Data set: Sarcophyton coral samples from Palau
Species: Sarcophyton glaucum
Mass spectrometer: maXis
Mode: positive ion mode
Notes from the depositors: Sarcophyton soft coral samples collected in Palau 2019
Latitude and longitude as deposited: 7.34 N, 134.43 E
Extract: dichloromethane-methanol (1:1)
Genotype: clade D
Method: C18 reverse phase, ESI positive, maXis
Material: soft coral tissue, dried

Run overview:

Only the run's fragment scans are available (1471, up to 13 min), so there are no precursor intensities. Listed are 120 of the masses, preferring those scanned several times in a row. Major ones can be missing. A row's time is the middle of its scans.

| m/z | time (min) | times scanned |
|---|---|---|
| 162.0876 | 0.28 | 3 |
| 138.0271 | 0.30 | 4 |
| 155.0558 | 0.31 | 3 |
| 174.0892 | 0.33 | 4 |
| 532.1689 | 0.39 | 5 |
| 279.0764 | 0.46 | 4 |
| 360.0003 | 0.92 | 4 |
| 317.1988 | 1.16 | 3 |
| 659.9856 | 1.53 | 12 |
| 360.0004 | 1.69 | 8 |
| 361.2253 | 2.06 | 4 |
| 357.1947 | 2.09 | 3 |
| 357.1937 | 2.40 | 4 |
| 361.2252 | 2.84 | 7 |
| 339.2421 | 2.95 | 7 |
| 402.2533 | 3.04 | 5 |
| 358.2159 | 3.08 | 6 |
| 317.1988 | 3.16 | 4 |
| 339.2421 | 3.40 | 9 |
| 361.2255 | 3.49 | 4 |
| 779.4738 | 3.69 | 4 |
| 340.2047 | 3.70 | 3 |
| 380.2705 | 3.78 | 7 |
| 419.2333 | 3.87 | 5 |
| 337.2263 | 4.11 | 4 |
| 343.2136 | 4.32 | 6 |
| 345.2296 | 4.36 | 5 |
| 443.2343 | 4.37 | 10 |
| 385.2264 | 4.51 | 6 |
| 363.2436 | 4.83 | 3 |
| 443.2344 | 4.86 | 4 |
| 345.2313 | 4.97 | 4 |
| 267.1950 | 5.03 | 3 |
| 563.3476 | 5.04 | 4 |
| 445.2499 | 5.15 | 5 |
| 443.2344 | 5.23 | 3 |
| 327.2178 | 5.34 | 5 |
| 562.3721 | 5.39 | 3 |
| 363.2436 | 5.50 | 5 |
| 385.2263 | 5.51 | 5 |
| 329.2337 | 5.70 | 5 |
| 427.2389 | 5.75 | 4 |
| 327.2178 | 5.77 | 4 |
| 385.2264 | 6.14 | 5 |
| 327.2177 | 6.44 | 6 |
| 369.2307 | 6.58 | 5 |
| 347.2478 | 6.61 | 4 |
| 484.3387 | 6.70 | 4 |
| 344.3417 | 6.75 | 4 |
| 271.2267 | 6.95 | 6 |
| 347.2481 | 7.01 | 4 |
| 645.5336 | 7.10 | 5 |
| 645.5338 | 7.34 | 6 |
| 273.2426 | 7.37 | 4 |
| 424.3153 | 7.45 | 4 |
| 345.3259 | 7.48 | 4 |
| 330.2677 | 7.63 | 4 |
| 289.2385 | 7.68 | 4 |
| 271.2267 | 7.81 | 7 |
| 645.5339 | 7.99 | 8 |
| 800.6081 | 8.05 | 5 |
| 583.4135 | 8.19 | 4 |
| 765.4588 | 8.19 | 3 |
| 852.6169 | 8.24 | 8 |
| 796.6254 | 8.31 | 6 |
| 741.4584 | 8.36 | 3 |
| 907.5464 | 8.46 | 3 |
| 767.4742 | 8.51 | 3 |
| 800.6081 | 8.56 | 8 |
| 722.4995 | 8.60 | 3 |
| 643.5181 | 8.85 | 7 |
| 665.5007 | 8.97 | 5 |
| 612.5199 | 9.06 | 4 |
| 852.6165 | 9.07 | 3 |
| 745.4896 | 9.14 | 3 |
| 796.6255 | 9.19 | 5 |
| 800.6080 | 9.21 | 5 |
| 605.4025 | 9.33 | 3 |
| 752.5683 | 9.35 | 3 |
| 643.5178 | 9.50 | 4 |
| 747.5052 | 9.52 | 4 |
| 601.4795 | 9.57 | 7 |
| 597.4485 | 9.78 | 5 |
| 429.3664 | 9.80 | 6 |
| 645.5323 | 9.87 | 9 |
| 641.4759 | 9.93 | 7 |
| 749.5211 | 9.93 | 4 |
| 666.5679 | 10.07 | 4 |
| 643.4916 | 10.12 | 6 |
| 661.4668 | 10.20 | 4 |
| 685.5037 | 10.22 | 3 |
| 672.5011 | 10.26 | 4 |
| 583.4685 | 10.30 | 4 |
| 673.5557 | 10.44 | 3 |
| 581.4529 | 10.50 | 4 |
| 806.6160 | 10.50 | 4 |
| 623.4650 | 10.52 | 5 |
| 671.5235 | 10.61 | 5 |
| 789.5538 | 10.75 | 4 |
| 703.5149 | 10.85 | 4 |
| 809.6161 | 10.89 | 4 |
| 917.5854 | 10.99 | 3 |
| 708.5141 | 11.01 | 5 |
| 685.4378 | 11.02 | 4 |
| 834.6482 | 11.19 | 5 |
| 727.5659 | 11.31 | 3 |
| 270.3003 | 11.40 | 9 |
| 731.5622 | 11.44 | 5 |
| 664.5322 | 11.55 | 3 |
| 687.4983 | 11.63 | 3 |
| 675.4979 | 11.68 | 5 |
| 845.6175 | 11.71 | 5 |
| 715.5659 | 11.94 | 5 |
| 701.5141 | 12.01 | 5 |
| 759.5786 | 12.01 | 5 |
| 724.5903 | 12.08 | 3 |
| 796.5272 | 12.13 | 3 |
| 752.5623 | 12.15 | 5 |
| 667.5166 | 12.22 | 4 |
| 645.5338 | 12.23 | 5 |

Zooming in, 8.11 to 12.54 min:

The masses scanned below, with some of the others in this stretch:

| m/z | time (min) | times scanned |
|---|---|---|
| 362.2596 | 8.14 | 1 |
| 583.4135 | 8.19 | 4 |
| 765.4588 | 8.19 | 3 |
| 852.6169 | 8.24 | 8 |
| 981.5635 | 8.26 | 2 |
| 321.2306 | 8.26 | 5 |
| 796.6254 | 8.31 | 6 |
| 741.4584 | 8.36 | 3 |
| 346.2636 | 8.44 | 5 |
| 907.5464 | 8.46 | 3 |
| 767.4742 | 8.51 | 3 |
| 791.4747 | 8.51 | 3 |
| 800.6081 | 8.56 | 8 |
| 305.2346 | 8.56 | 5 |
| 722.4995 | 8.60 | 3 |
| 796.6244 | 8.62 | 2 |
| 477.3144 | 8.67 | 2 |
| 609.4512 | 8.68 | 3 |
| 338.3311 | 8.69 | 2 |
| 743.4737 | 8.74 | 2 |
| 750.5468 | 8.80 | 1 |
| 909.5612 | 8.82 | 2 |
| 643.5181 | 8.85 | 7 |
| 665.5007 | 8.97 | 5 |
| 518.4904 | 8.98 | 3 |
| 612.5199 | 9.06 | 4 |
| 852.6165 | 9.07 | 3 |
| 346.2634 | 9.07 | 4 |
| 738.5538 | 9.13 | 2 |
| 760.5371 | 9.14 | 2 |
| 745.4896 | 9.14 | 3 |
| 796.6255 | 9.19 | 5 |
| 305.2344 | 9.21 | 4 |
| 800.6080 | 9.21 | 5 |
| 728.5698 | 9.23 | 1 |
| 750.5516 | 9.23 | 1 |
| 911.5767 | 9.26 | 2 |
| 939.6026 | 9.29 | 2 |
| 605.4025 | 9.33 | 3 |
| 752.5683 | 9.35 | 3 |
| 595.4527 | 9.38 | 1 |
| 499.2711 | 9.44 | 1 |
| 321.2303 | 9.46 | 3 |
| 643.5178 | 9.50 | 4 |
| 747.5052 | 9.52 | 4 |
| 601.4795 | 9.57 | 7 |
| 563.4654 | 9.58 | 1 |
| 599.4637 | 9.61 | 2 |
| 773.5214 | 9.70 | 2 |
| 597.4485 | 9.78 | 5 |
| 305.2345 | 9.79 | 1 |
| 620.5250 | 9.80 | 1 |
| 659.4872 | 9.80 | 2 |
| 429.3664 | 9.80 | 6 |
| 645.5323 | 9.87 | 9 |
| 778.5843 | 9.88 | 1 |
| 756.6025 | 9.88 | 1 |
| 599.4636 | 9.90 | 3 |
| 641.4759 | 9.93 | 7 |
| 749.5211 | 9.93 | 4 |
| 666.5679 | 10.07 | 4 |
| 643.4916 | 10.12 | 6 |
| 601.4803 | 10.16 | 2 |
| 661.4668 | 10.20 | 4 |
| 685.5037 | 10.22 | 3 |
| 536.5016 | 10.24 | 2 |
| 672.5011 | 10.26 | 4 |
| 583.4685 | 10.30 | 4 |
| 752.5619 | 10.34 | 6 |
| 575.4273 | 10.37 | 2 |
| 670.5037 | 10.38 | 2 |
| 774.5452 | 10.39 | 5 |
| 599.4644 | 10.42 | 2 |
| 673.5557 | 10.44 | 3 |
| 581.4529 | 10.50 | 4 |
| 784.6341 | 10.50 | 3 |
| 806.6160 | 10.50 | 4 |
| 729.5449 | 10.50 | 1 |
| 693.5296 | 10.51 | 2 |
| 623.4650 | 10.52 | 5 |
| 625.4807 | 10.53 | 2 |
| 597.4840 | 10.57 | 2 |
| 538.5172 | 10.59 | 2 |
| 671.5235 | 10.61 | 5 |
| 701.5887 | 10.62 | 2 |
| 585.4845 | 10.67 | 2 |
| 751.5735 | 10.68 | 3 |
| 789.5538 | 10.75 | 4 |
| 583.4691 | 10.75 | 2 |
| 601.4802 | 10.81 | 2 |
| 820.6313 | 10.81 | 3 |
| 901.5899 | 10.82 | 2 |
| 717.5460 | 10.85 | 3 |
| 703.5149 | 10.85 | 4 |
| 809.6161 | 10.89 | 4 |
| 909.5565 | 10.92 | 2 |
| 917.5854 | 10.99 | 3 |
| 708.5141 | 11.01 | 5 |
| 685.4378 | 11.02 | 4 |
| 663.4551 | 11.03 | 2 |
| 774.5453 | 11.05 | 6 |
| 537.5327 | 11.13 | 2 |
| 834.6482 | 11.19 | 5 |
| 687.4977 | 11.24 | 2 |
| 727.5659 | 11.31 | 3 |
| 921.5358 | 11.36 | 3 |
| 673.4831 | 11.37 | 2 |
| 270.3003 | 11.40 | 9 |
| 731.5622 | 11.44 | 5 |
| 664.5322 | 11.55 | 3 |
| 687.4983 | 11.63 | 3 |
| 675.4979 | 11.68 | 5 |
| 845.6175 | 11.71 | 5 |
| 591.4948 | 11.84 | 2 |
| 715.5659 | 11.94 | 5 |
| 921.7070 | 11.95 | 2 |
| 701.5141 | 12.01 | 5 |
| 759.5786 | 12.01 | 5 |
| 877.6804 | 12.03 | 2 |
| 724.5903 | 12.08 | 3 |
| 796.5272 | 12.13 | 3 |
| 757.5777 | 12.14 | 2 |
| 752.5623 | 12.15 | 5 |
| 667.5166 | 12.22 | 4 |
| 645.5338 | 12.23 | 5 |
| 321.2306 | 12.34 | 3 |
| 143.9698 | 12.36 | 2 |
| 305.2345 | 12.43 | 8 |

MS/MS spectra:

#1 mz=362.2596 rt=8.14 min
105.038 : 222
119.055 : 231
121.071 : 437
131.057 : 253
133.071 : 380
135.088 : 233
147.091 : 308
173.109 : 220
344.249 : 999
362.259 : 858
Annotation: Neutral losses: H2O to 344.249.

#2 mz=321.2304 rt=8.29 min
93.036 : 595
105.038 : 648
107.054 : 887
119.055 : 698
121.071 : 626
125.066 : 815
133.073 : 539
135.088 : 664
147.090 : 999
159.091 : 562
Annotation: Not annotated.

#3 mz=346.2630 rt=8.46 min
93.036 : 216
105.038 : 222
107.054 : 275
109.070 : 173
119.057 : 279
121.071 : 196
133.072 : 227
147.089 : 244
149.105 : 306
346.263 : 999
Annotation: No confident match or formula.

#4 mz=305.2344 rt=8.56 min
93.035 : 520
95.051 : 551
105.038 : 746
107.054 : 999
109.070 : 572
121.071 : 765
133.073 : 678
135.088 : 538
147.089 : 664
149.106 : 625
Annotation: Unassigned.

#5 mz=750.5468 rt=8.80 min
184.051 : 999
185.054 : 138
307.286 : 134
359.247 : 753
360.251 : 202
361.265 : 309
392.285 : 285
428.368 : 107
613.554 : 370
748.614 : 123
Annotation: No annotation.

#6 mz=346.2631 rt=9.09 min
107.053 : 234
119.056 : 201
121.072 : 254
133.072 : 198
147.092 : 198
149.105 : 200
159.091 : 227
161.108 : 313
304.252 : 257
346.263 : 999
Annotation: Neutral losses: C2H2O to 304.252.

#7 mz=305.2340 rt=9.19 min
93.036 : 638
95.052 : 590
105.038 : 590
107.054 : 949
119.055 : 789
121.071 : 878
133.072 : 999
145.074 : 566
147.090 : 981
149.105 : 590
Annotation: Unassigned.

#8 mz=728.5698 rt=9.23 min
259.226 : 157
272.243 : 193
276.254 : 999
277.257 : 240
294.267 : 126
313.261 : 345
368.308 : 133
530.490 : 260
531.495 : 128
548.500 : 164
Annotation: Likely the lipid HexCer 35:2;O3 (C41H77NO9, [M+H]+).
Peak assignments:
- 259.226: C15H31O3+
- 276.254: C15H34NO3+
- 368.308: C26H40O+•

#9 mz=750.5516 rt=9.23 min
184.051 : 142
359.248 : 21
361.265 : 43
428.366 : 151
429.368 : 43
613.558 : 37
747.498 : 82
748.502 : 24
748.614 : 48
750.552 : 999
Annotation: Comes out with scan 8, and the two masses fit one molecule, C41H77NO9, as [M+H]+ there and [M+Na]+ here. The ion is then C41H77NNaO9+.

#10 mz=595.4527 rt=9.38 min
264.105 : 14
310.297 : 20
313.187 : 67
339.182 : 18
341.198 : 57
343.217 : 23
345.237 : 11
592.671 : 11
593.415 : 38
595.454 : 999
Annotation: Unassigned.

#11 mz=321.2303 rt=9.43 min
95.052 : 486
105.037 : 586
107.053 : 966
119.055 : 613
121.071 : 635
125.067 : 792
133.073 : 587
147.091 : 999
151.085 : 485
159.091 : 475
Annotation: No confident match or formula.

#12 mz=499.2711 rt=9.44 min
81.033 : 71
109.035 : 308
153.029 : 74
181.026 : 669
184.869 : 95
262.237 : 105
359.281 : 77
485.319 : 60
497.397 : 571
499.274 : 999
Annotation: By mass alone: 153.029 C6H5N2O3+, 81.033 C5H5O+.

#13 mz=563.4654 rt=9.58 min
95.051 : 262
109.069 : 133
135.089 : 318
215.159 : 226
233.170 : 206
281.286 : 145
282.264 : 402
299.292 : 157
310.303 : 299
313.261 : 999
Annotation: Not annotated.

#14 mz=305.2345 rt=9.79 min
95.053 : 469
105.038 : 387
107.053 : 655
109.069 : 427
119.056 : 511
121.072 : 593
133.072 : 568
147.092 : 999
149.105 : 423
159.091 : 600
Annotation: No confident match or formula.

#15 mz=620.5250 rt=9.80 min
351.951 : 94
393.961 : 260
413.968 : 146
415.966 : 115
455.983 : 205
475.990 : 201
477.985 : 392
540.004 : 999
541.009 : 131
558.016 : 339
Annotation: Reads as inorganic or metal-containing ion.

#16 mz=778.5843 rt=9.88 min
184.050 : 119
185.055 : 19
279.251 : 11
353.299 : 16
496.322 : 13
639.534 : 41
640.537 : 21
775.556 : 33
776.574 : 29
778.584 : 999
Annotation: Best ion formula, uncertain: C43H81NNaO9+. Another ion of the same compound would help confirm this.

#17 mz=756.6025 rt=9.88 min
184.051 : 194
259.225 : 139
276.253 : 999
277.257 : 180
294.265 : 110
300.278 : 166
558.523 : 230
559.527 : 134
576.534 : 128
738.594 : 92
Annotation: Best ion formula, uncertain: C43H82NO9+. This scan alone may not settle the call.
Peak assignments:
- 276.253: C15H34NO3+
- 558.523: C37H68NO2+
- 576.534: C37H70NO3+

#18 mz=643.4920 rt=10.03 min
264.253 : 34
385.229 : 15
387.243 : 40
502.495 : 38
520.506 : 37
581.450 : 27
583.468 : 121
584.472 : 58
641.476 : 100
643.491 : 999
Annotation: C38H68NaO6+; most likely C38H68O6 as [M+Na]+. No structure assigned.

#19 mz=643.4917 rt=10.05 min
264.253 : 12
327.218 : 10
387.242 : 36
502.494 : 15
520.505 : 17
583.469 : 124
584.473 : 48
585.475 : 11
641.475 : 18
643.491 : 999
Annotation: C38H68NaO6+; most likely C38H68O6 as [M+Na]+. No structure assigned.

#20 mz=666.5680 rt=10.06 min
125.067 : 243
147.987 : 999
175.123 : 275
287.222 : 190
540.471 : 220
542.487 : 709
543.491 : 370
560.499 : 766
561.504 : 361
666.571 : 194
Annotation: Unknown.

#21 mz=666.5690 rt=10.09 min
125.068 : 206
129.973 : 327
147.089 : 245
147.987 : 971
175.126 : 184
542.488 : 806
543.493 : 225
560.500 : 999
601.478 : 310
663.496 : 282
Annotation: Not annotated.

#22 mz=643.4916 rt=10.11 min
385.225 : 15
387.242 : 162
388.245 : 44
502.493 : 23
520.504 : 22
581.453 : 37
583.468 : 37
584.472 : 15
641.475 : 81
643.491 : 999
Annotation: Best ion formula, uncertain: C38H68NaO6+.

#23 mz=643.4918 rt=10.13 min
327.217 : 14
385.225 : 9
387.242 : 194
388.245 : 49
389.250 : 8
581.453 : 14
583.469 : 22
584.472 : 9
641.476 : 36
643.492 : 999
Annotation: Best ion formula, uncertain: C38H68NaO6+.

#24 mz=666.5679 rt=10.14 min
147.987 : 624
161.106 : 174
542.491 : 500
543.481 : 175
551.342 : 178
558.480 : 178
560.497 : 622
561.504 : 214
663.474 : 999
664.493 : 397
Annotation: Best ion formula, uncertain: C40H76NO6+.

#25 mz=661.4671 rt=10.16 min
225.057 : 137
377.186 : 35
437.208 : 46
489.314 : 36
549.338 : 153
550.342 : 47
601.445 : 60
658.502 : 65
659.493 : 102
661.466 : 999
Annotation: Best ion formula, uncertain: C37H66NaO8+.

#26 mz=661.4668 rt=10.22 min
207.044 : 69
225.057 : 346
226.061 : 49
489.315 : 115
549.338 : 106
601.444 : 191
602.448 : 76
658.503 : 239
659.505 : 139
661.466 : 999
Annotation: Best ion formula, uncertain: C37H66NaO8+.

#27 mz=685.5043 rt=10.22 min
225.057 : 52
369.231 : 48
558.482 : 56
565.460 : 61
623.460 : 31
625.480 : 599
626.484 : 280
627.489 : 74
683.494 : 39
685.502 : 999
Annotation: C40H70NaO7+; most likely C40H70O7 as [M+Na]+. No structure assigned.
Peak assignments:
- 625.480: C38H66NaO5+ (C2H4O2 lost)
- 685.502: precursor

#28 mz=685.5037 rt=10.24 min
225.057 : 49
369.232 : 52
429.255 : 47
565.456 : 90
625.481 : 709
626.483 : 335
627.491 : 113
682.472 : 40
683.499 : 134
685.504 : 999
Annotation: C40H70NaO7+; most likely C40H70O7 as [M+Na]+. No structure assigned.
Peak assignments:
- 625.481: C38H66NaO5+ (C2H4O2 lost)
- 685.504: precursor

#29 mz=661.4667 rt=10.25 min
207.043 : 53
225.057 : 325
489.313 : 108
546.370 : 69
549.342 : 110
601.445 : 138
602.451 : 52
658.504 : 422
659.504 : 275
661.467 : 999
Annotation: Best ion formula, uncertain: C37H66NaO8+.

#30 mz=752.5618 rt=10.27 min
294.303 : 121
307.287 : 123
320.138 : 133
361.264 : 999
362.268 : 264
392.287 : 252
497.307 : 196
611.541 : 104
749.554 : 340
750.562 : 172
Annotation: Best ion formula, uncertain: C43H79NO7P+. This scan alone may not settle the call.

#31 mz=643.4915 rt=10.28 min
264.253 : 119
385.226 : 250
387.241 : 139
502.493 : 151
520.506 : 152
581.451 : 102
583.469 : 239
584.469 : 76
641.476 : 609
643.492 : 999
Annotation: Best ion formula, uncertain: C38H68NaO6+. This scan alone may not settle the call.

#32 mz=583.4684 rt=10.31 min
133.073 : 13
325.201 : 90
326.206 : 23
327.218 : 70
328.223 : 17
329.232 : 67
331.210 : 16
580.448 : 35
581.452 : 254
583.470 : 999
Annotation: Tentative formulas, best first: C33H63N2O6+, score 0.14.

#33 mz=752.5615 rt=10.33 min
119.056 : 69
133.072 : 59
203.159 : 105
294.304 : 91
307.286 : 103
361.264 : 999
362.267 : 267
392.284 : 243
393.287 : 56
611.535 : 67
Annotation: Tentatively the lipid PE O-38:5 (C43H78NO7P, [M+H]+). This scan alone may not settle the call.

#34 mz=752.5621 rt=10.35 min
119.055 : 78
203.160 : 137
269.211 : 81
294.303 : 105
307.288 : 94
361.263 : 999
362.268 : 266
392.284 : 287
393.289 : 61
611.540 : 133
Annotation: Best ion formula, uncertain: C43H79NO7P+. This scan alone may not settle the call.

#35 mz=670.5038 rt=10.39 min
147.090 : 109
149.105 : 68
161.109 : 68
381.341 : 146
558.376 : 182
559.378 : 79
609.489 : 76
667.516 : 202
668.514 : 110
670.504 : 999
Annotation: No annotation.

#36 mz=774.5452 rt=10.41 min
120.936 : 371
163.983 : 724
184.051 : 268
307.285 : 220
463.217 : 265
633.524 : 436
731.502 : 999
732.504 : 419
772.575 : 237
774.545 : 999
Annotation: Best ion formula, uncertain: C43H78NNaO7P+. Another ion of the same compound would help confirm this.

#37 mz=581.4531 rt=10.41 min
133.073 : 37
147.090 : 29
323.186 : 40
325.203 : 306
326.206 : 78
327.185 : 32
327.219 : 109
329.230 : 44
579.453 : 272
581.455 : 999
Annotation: Unknown.

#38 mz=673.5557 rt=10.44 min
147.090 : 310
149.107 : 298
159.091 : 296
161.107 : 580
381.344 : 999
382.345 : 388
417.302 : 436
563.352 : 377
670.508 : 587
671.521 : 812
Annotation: By mass alone: 149.107 C9H13N2+.

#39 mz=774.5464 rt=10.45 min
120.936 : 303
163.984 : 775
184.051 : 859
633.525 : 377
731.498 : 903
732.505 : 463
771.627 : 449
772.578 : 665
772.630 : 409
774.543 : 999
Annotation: Neutral losses: C2H8NO4P to 633.525.

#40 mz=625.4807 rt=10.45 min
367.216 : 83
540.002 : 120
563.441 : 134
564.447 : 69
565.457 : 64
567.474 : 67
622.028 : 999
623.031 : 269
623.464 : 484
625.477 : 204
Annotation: Best ion formula, uncertain: C38H66NaO5+. Another ion of the same compound would help confirm this. Much of the strong signal is not assigned to this ion.

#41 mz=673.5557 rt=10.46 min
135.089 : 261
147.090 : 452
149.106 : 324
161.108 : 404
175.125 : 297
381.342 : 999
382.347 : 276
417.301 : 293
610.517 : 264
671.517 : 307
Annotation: No confident match or formula.

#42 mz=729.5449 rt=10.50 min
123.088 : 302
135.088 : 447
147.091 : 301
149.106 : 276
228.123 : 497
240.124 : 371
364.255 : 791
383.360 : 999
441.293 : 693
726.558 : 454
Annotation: Unassigned.

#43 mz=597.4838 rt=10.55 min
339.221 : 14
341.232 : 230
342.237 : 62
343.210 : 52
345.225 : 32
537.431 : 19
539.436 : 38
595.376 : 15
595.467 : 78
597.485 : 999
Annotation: Tentative formulas, best first: C34H65N2O6+, score 0.10.

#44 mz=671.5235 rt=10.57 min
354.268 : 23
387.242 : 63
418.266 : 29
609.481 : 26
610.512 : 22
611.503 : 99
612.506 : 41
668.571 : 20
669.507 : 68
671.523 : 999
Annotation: Unknown.

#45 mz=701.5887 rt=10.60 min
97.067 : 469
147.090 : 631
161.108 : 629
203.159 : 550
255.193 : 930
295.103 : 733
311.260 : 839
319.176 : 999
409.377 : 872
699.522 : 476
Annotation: No annotation.

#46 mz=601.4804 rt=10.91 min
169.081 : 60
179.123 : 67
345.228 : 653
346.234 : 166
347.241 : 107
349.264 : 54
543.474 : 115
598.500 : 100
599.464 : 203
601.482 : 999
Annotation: Tentative formulas, best first: C33H65N2O7+, score 0.11.

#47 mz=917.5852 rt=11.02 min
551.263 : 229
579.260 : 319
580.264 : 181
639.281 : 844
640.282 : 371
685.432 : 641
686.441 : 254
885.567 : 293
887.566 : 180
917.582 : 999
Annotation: Unknown.

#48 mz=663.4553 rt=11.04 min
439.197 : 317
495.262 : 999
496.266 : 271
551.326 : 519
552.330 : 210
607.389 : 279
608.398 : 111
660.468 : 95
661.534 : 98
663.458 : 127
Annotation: Composition C42H64O4P+; not identified further. This scan alone may not settle the call.

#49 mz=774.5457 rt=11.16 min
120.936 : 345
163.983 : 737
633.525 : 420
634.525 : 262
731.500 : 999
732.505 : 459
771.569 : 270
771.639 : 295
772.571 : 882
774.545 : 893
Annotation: Neutral losses: C2H8NO4P to 633.525.

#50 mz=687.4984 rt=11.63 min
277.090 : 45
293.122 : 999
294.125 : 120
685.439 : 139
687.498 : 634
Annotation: Tentative formulas, best first: C37H71N2O7S+, score 0.33.

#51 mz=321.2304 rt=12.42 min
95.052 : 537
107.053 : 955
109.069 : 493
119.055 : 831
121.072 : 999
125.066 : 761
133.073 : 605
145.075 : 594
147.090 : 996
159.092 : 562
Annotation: No confident match or formula.

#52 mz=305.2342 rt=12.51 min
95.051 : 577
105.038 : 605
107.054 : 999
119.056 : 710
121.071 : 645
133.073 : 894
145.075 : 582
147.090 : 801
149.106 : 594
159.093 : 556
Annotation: No confident match or formula.

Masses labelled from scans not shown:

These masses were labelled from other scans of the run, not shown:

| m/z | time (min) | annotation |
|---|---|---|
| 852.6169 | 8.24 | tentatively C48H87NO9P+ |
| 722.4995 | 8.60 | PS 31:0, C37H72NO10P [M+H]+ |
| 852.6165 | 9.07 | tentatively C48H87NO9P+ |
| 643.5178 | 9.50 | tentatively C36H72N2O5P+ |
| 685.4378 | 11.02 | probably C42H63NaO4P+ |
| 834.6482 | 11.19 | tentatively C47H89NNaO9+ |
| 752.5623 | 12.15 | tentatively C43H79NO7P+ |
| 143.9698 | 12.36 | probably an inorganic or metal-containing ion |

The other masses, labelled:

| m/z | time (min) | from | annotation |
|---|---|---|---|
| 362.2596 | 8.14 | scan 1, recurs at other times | unknown (perhaps background, or a peak's tail) |
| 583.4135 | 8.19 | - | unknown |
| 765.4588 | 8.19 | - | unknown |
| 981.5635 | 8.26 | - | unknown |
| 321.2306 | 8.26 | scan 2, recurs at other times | unknown (perhaps background, or a peak's tail) |
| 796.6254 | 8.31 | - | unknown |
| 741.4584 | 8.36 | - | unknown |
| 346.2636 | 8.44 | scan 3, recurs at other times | unknown (perhaps background, or a peak's tail) |
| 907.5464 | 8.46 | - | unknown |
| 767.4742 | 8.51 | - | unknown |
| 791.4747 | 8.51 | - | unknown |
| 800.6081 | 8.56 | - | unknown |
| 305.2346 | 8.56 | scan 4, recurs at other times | unknown (perhaps background, or a peak's tail) |
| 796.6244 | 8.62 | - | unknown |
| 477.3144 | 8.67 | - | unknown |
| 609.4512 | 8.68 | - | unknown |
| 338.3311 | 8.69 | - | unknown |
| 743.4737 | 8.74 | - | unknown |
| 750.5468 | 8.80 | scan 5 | unknown |
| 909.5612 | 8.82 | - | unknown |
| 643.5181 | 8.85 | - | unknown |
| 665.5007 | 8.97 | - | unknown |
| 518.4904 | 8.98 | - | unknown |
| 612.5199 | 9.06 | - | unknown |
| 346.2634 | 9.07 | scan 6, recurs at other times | unknown (perhaps background, or a peak's tail) |
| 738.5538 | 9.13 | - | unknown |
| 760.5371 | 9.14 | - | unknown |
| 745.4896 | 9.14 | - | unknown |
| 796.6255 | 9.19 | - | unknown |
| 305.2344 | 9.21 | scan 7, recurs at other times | unknown (perhaps background, or a peak's tail) |
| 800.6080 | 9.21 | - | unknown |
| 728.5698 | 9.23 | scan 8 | likely HexCer 35:2;O3, C41H77NO9 [M+H]+ |
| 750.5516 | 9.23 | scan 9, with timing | probably [M+Na]+ of the molecule that gives 728.5698 (likely HexCer 35:2;O3) |
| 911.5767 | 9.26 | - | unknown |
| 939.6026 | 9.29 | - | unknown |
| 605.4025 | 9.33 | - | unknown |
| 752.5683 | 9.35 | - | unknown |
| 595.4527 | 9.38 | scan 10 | unknown |
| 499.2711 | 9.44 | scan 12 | unknown |
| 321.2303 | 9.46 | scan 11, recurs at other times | unknown (perhaps background, or a peak's tail) |
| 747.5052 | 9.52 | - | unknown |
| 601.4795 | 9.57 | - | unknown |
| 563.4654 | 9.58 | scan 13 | unknown |
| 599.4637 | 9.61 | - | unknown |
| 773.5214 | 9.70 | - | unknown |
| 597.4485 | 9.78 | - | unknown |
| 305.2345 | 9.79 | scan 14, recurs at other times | unknown (perhaps background, or a peak's tail) |
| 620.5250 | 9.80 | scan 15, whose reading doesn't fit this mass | unknown |
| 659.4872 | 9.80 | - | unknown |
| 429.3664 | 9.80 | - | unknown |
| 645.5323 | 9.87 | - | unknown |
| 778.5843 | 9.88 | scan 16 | tentatively C43H81NNaO9+ |
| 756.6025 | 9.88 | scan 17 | tentatively C43H82NO9+ |
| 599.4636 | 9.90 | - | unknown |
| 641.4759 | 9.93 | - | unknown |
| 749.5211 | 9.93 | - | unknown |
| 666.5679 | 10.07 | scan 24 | tentatively C40H76NO6+ |
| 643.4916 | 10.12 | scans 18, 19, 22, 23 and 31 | probably C38H68O6 [M+Na]+ |
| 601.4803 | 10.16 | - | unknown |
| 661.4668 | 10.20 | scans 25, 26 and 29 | tentatively C37H66NaO8+ |
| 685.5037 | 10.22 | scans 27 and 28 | probably C40H70O7 [M+Na]+ |
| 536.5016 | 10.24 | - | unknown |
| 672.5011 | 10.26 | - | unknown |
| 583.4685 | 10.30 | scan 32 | unknown |
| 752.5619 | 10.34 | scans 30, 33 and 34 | tentatively PE O-38:5, C43H78NO7P [M+H]+ |
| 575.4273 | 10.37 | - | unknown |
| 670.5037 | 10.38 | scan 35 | unknown |
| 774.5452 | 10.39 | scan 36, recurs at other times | tentatively C43H78NNaO7P+ (perhaps background, or a peak's tail) |
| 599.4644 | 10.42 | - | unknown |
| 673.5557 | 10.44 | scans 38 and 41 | unknown |
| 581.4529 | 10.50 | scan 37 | unknown |
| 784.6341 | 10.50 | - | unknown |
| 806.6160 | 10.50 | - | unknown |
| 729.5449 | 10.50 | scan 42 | unknown |
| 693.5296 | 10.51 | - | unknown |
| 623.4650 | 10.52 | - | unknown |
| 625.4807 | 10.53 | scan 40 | tentatively C38H66NaO5+ (the spectrum may be mixed) |
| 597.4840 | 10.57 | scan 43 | unknown |
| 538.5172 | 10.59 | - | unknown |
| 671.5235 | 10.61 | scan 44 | unknown |
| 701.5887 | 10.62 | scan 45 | unknown |
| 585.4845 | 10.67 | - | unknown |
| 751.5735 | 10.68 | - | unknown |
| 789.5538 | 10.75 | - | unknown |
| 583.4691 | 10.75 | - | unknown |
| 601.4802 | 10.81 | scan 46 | unknown |
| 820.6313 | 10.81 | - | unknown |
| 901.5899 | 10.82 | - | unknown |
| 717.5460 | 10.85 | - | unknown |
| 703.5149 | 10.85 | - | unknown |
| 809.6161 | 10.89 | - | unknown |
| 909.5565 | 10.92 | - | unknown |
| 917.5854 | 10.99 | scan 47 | unknown |
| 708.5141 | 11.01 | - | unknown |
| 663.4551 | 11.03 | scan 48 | probably C42H64O4P+ |
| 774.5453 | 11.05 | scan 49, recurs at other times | unknown (perhaps background, or a peak's tail) |
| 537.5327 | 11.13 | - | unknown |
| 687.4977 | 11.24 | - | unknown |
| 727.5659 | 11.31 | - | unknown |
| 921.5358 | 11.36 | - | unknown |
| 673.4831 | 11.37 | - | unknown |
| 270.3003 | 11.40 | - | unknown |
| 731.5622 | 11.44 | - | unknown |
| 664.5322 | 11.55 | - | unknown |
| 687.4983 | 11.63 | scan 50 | unknown |
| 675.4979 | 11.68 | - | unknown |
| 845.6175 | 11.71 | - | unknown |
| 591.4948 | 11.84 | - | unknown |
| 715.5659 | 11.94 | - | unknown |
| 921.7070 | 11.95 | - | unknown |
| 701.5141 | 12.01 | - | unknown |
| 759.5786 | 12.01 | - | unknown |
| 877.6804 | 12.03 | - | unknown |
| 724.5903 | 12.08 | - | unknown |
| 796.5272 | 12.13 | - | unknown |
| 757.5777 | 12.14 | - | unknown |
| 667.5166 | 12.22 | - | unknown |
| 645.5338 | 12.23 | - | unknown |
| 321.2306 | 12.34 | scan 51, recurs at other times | unknown (perhaps background, or a peak's tail) |
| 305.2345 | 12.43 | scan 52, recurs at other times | unknown (perhaps background, or a peak's tail) |

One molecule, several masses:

- At 9.23 min, 2 masses probably come from one molecule, likely HexCer 35:2;O3 (C41H77NO9): 728.5698 [M+H]+ and 750.5516 [M+Na]+.